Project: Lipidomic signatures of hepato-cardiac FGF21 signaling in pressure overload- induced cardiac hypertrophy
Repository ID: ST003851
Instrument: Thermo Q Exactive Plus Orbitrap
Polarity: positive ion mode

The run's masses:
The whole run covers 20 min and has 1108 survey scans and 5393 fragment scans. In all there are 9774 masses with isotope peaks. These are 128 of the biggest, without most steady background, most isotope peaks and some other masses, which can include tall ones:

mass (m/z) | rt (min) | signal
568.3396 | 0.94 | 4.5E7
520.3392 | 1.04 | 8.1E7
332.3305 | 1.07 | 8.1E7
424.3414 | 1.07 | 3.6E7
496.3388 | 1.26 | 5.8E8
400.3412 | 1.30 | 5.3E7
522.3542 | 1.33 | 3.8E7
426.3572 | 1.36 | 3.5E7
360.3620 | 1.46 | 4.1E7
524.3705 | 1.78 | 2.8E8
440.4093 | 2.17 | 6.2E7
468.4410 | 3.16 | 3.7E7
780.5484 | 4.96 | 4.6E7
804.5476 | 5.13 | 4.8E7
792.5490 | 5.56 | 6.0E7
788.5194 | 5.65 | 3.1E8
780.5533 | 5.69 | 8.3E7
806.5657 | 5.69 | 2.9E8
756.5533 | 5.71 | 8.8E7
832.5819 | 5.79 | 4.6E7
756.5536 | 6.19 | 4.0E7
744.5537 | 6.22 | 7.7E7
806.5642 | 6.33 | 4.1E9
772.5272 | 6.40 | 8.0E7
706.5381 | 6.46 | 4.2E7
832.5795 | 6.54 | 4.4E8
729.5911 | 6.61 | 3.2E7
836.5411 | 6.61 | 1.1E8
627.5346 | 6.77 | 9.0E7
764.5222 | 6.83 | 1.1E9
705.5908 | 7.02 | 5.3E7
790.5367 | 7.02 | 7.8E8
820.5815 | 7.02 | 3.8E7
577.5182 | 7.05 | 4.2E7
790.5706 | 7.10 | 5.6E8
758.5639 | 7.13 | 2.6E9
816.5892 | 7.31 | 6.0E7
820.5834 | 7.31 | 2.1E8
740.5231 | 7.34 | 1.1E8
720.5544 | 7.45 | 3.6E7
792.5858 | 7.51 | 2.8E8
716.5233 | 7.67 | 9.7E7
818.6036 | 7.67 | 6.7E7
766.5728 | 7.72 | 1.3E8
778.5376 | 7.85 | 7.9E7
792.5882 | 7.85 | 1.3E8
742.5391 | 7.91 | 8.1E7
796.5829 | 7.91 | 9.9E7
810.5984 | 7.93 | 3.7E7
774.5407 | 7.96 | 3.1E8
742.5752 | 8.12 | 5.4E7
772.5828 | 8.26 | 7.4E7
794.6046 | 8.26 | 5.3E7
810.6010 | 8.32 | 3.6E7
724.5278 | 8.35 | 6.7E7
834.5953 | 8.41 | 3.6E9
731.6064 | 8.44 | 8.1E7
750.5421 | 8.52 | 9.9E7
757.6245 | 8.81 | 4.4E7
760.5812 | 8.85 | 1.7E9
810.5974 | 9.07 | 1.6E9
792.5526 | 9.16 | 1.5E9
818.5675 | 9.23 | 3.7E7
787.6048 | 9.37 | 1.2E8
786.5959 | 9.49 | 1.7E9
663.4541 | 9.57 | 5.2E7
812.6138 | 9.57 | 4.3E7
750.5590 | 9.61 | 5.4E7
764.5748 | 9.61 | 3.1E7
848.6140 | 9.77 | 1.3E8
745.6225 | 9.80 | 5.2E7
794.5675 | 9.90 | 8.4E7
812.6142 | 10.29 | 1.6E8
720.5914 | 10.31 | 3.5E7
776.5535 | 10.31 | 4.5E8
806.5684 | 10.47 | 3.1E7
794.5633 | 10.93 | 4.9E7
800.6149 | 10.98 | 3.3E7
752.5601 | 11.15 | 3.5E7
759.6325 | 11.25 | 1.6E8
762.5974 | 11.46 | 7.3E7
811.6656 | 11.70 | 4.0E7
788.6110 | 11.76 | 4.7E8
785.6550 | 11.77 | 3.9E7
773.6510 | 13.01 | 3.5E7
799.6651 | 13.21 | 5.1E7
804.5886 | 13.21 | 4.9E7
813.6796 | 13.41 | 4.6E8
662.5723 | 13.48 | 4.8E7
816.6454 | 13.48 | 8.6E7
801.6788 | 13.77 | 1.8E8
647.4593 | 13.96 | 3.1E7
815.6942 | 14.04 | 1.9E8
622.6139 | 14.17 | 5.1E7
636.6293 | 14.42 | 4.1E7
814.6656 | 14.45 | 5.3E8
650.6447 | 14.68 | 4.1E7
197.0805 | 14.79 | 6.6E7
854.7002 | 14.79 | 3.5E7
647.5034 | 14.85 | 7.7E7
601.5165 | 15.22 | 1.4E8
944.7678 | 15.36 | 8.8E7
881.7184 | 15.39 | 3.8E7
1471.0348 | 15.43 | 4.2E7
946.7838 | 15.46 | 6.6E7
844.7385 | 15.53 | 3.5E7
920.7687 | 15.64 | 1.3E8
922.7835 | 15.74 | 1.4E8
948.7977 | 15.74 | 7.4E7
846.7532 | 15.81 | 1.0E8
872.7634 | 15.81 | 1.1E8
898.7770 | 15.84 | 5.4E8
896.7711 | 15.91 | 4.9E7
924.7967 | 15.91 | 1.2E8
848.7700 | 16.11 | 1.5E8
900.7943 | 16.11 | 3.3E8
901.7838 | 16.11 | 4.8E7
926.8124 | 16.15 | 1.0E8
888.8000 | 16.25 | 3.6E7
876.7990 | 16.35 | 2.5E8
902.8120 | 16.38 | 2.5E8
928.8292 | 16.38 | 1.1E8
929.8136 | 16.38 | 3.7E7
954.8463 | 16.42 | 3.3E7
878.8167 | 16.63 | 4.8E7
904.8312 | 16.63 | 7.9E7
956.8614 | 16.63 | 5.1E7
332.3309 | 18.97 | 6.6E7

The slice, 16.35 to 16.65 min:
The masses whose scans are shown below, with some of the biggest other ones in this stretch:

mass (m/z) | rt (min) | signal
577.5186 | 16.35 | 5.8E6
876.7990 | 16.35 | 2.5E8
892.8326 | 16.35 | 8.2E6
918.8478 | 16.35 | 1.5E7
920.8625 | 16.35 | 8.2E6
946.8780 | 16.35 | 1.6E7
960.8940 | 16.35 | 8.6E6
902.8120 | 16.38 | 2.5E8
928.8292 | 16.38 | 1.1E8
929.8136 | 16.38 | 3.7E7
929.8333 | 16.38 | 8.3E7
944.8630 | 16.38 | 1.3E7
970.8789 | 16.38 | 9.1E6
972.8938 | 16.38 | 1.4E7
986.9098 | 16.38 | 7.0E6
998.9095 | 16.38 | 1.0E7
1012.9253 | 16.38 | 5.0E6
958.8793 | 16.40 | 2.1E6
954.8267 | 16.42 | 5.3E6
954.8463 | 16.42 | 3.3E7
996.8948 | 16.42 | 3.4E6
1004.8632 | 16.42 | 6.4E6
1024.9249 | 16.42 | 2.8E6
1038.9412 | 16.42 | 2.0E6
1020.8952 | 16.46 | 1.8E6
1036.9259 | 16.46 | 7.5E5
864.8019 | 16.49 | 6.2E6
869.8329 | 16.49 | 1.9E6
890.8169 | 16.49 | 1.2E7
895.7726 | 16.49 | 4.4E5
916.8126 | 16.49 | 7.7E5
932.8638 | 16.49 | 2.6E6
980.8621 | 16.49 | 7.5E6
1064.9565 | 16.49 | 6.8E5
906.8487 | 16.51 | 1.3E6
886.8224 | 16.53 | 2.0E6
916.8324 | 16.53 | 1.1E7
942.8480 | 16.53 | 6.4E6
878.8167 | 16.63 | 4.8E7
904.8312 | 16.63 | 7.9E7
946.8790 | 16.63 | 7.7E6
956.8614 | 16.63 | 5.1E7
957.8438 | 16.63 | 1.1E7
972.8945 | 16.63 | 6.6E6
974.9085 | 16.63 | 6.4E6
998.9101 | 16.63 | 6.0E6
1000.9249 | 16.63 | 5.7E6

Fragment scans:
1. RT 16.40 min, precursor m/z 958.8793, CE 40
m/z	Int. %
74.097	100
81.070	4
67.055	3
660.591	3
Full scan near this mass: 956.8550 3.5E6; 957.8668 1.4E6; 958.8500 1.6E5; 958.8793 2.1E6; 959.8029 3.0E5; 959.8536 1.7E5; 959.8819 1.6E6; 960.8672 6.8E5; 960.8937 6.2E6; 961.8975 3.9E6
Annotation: Best ion formula, uncertain: C61H116NO6+.

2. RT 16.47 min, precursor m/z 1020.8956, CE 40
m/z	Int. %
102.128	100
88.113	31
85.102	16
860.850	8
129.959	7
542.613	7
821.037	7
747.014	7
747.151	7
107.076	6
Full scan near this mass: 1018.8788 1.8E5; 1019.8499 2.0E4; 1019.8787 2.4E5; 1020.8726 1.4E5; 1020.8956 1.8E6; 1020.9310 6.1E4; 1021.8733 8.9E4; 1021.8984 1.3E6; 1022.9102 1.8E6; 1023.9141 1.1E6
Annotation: Low-mass fragments fit 102.128 C6H16N+, 88.113 C5H14N+, 85.102 C6H13+.

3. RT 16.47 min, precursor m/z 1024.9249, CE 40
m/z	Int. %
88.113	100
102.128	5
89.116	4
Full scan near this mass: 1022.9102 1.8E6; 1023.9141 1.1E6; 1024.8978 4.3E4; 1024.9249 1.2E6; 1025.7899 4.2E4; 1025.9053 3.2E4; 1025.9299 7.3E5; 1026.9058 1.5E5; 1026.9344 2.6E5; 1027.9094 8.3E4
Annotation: Low-mass fragments fit 102.128 C6H16N+, 88.113 C5H14N+.

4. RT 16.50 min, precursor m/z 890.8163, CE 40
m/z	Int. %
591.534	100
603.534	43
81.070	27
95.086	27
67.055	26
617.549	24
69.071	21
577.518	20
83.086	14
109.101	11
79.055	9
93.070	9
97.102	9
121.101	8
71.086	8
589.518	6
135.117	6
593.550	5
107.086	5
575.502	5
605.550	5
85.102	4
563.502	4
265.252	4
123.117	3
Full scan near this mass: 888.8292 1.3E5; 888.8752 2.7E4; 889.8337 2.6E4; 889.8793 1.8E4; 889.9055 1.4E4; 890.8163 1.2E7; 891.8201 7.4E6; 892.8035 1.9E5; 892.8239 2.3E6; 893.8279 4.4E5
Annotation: Level 3: TG 53:2 | C56H104O6 | [M+NH4]+.
Peak assignments:
- 617.549: C40H73O4+
- 605.550: C39H73O4+
- 603.534: C39H71O4+
- 593.550: C38H73O4+
- 591.534: C38H71O4+
- 589.518: C38H69O4+
- 577.518: C37H69O4+
- 575.502: C37H67O4+
- 135.117: C10H15+
- 121.101: C9H13+
- 109.101: C8H13+
- 107.086: C8H11+
- 97.102: C7H13+
- 95.086: C7H11+
- 93.070: C7H9+
- 85.102: C6H13+
- 83.086: C6H11+
- 81.070: C6H9+
- 79.055: C6H7+
- 71.086: C5H11+
- 69.071: C5H9+
- 67.055: C5H7+

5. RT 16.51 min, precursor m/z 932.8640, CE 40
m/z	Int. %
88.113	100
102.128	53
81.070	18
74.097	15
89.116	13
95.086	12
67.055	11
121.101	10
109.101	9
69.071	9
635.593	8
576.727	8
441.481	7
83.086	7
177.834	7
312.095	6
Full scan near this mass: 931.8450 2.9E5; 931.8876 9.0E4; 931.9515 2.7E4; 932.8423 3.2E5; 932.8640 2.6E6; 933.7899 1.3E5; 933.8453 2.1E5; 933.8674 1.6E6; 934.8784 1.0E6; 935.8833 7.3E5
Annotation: Best ion formula, uncertain: C59H114NO6+.
Peak assignments:
- 121.101: C9H13+
- 109.101: C8H13+
- 95.086: C7H11+
- 83.086: C6H11+
- 81.070: C6H9+
- 69.071: C5H9+
- 67.055: C5H7+

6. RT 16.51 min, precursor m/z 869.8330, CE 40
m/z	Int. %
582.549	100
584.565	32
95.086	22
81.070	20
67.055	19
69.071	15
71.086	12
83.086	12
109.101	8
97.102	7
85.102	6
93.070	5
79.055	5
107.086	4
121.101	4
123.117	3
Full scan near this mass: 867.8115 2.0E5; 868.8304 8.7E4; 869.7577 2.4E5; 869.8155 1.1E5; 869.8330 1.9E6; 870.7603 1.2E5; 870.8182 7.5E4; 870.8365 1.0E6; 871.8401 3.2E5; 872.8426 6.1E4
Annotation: Low-mass fragments fit 109.101 C8H13+, 97.102 C7H13+, 95.086 C7H11+, 93.070 C7H9+, 85.102 C6H13+, 83.086 C6H11+, 81.070 C6H9+, 79.055 C6H7+, 71.086 C5H11+, 69.071 C5H9+, 67.055 C5H7+.

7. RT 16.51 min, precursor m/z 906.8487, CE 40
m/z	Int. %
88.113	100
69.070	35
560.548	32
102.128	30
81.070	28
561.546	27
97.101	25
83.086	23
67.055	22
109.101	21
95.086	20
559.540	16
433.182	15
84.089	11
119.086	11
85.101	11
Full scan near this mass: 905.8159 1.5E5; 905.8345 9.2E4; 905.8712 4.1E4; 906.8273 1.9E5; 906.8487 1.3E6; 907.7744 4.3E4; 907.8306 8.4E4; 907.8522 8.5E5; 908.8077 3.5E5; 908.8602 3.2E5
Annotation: Best ion formula, uncertain: C57H112NO6+. A better scan would help confirm this.
Peak assignments:
- 119.086: C9H11+
- 109.101: C8H13+
- 97.101: C7H13+
- 95.086: C7H11+
- 85.101: C6H13+
- 83.086: C6H11+
- 81.070: C6H9+
- 69.070: C5H9+
- 67.055: C5H7+

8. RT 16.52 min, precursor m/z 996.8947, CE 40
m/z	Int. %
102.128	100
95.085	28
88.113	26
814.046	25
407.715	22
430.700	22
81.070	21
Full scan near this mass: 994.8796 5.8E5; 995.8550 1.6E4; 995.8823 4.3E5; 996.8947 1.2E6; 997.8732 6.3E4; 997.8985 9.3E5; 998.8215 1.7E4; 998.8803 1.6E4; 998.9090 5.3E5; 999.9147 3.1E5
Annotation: Best ion formula, uncertain: C64H118NO6+.
Peak assignments:
- 95.085: C7H11+
- 81.070: C6H9+

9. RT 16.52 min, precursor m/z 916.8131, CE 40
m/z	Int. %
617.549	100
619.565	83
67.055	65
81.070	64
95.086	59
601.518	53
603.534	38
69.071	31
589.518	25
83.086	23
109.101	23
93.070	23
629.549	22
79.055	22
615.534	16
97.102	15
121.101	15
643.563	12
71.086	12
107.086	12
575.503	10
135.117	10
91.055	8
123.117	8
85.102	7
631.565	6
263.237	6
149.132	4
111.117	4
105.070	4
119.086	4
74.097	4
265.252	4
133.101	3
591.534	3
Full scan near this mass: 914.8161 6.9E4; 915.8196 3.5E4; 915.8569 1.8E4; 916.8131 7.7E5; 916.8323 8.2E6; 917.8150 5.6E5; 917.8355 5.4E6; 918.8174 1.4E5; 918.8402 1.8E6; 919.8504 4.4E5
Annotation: Low-mass fragments fit 135.117 C10H15+, 123.117 C9H15+, 121.101 C9H13+, 109.101 C8H13+, 107.086 C8H11+, 97.102 C7H13+, 95.086 C7H11+, 93.070 C7H9+, 91.055 C7H7+, 85.102 C6H13+, 83.086 C6H11+, 81.070 C6H9+, 79.055 C6H7+, 71.086 C5H11+, 69.071 C5H9+, 67.055 C5H7+. The spectrum may be mixed.

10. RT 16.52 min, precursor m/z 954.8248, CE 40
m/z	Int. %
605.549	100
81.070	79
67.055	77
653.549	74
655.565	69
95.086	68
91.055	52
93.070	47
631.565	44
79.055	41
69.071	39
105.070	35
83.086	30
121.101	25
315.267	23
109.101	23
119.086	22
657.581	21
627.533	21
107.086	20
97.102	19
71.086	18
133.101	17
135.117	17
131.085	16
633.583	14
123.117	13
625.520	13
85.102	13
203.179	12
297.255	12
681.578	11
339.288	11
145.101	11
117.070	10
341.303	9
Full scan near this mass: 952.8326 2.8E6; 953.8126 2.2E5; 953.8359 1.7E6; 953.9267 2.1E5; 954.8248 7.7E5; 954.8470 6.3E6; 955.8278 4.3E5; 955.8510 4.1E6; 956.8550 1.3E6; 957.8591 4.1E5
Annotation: Low-mass fragments fit 145.101 C11H13+, 135.117 C10H15+, 133.101 C10H13+, 131.085 C10H11+, 123.117 C9H15+, 121.101 C9H13+, 119.086 C9H11+, 117.070 C9H9+, 109.101 C8H13+, 107.086 C8H11+, 105.070 C8H9+, 97.102 C7H13+, 95.086 C7H11+, 93.070 C7H9+, 91.055 C7H7+, 85.102 C6H13+, 83.086 C6H11+, 81.070 C6H9+, 79.055 C6H7+, 71.086 C5H11+, 69.071 C5H9+, 67.055 C5H7+. Possible markers: 91.055 (benzyl or tropylium). The spectrum may be mixed.

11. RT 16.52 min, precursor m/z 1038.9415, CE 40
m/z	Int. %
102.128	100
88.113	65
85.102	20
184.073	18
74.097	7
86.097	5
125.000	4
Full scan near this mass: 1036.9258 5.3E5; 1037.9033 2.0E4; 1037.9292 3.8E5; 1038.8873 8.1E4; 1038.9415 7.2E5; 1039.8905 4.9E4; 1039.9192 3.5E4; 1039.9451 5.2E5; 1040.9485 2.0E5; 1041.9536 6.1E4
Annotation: Low-mass fragments fit 102.128 C6H16N+, 88.113 C5H14N+, 85.102 C6H13+, 74.097 C4H12N+.

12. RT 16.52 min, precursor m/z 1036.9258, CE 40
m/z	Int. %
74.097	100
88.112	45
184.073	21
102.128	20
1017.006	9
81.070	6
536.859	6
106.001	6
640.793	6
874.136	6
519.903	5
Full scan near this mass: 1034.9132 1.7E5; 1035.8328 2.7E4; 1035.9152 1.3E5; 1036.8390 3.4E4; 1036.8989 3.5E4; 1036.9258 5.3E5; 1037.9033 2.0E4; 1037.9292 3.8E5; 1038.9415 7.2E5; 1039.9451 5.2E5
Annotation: Best ion formula, uncertain: C67H122NO6+.
Peak assignments:
- 81.070: C6H9+

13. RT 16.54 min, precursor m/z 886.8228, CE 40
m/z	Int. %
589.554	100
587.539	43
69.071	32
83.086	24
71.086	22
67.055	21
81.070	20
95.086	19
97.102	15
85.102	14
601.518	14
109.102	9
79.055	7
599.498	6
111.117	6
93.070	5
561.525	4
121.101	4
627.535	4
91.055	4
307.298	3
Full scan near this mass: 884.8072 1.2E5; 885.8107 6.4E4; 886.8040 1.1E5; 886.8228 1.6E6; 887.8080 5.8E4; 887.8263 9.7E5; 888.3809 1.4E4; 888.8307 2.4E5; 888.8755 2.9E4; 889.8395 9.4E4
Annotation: Best ion formula, uncertain: C57H108NO5+.
Peak assignments:
- 601.518: C39H69O4+
- 589.554: C39H73O3+
- 587.539: C39H71O3+
- 561.525: C37H69O3+
- 111.117: C8H15+
- 109.102: C8H13+
- 97.102: C7H13+
- 95.086: C7H11+
- 93.070: C7H9+
- 85.102: C6H13+
- 83.086: C6H11+
- 81.070: C6H9+
- 79.055: C6H7+
- 71.086: C5H11+
- 69.071: C5H9+
- 67.055: C5H7+

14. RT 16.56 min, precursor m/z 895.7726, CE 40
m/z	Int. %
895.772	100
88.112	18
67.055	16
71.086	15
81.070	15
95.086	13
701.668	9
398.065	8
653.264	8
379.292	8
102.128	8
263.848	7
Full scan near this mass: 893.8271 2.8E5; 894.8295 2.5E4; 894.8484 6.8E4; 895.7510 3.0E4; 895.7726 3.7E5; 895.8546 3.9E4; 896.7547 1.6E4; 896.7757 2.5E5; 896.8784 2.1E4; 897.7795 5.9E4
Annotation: Elutes with scan 4, and together they fit one molecule, C56H104O6, as [M+NH4]+ there and [M+Na]+ here. So this ion is probably C56H104NaO6+.
Peak assignments:
- 895.772: C56H104NaO6+ precursor
- 701.668: C43H89O6+
- 95.086: C7H11+
- 81.070: C6H9+
- 71.086: C5H11+
- 67.055: C5H7+

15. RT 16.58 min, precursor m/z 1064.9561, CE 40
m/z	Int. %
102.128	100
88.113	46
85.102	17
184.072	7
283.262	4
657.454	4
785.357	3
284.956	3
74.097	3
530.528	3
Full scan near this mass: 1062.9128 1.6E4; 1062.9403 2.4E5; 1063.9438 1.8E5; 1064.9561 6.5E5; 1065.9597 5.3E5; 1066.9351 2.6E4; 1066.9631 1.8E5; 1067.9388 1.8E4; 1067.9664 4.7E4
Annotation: Best ion formula, uncertain: C69H126NO6+. A better scan would help confirm this.
Peak assignments:
- 85.102: C6H13+

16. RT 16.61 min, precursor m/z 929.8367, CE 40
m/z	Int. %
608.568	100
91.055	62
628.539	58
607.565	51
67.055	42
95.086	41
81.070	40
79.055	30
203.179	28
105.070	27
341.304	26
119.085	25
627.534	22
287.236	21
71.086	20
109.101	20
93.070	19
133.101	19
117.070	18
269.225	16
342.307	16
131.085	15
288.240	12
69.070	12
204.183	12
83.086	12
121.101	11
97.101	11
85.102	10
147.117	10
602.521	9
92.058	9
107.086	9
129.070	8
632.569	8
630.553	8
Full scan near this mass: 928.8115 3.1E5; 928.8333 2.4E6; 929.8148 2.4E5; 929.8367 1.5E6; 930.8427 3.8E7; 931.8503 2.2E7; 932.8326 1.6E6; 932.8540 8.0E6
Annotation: Ion formula C59H110NO6+; adduct and structure open. Class: Glycerolipids. The selected precursor is its M+1 isotope peak.

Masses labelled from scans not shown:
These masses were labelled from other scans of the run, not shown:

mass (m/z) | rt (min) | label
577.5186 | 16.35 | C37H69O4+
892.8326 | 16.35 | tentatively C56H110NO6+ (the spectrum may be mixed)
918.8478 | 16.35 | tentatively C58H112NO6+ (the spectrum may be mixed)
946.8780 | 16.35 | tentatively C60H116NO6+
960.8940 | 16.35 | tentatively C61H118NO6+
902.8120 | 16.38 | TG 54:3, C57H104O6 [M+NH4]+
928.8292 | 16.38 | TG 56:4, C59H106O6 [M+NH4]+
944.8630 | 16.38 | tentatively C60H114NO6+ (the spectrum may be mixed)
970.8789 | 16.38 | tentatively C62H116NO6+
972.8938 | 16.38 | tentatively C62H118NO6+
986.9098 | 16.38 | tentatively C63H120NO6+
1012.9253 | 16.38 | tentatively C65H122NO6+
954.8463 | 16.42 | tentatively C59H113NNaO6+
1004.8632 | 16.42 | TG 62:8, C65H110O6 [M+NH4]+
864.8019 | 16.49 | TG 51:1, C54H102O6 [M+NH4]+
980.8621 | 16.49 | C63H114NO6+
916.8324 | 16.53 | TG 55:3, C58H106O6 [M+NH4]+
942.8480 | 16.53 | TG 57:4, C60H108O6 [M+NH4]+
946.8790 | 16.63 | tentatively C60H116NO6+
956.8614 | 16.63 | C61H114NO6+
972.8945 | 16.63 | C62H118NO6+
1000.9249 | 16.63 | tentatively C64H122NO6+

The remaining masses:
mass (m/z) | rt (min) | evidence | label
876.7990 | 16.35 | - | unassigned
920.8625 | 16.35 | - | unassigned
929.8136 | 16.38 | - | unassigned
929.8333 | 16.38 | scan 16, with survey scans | probably an isotope peak of 928.8292
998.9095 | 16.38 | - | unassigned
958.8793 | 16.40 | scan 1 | tentatively C61H116NO6+
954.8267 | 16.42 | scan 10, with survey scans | probably an isotope peak of 952.8326
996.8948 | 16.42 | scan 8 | tentatively C64H118NO6+
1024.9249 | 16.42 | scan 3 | unassigned
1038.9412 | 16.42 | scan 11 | unassigned
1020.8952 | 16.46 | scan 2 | unassigned
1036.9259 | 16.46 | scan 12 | tentatively C67H122NO6+
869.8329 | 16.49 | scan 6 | unassigned
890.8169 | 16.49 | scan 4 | TG 53:2, C56H104O6 [M+NH4]+
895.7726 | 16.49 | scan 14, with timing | probably [M+Na]+ of the molecule that gives 890.8169 (TG 53:2)
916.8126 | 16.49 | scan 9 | unassigned
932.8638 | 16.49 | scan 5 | tentatively C59H114NO6+
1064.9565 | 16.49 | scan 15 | tentatively C69H126NO6+
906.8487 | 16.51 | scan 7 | tentatively C57H112NO6+
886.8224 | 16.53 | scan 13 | tentatively C57H108NO5+
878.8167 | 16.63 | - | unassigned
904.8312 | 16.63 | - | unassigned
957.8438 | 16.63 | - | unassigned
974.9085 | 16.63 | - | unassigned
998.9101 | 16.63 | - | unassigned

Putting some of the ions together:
- At 16.49 min, 2 masses probably come from one molecule, TG 53:2 (C56H104O6): 890.8169 [M+NH4]+ and 895.7726 [M+Na]+.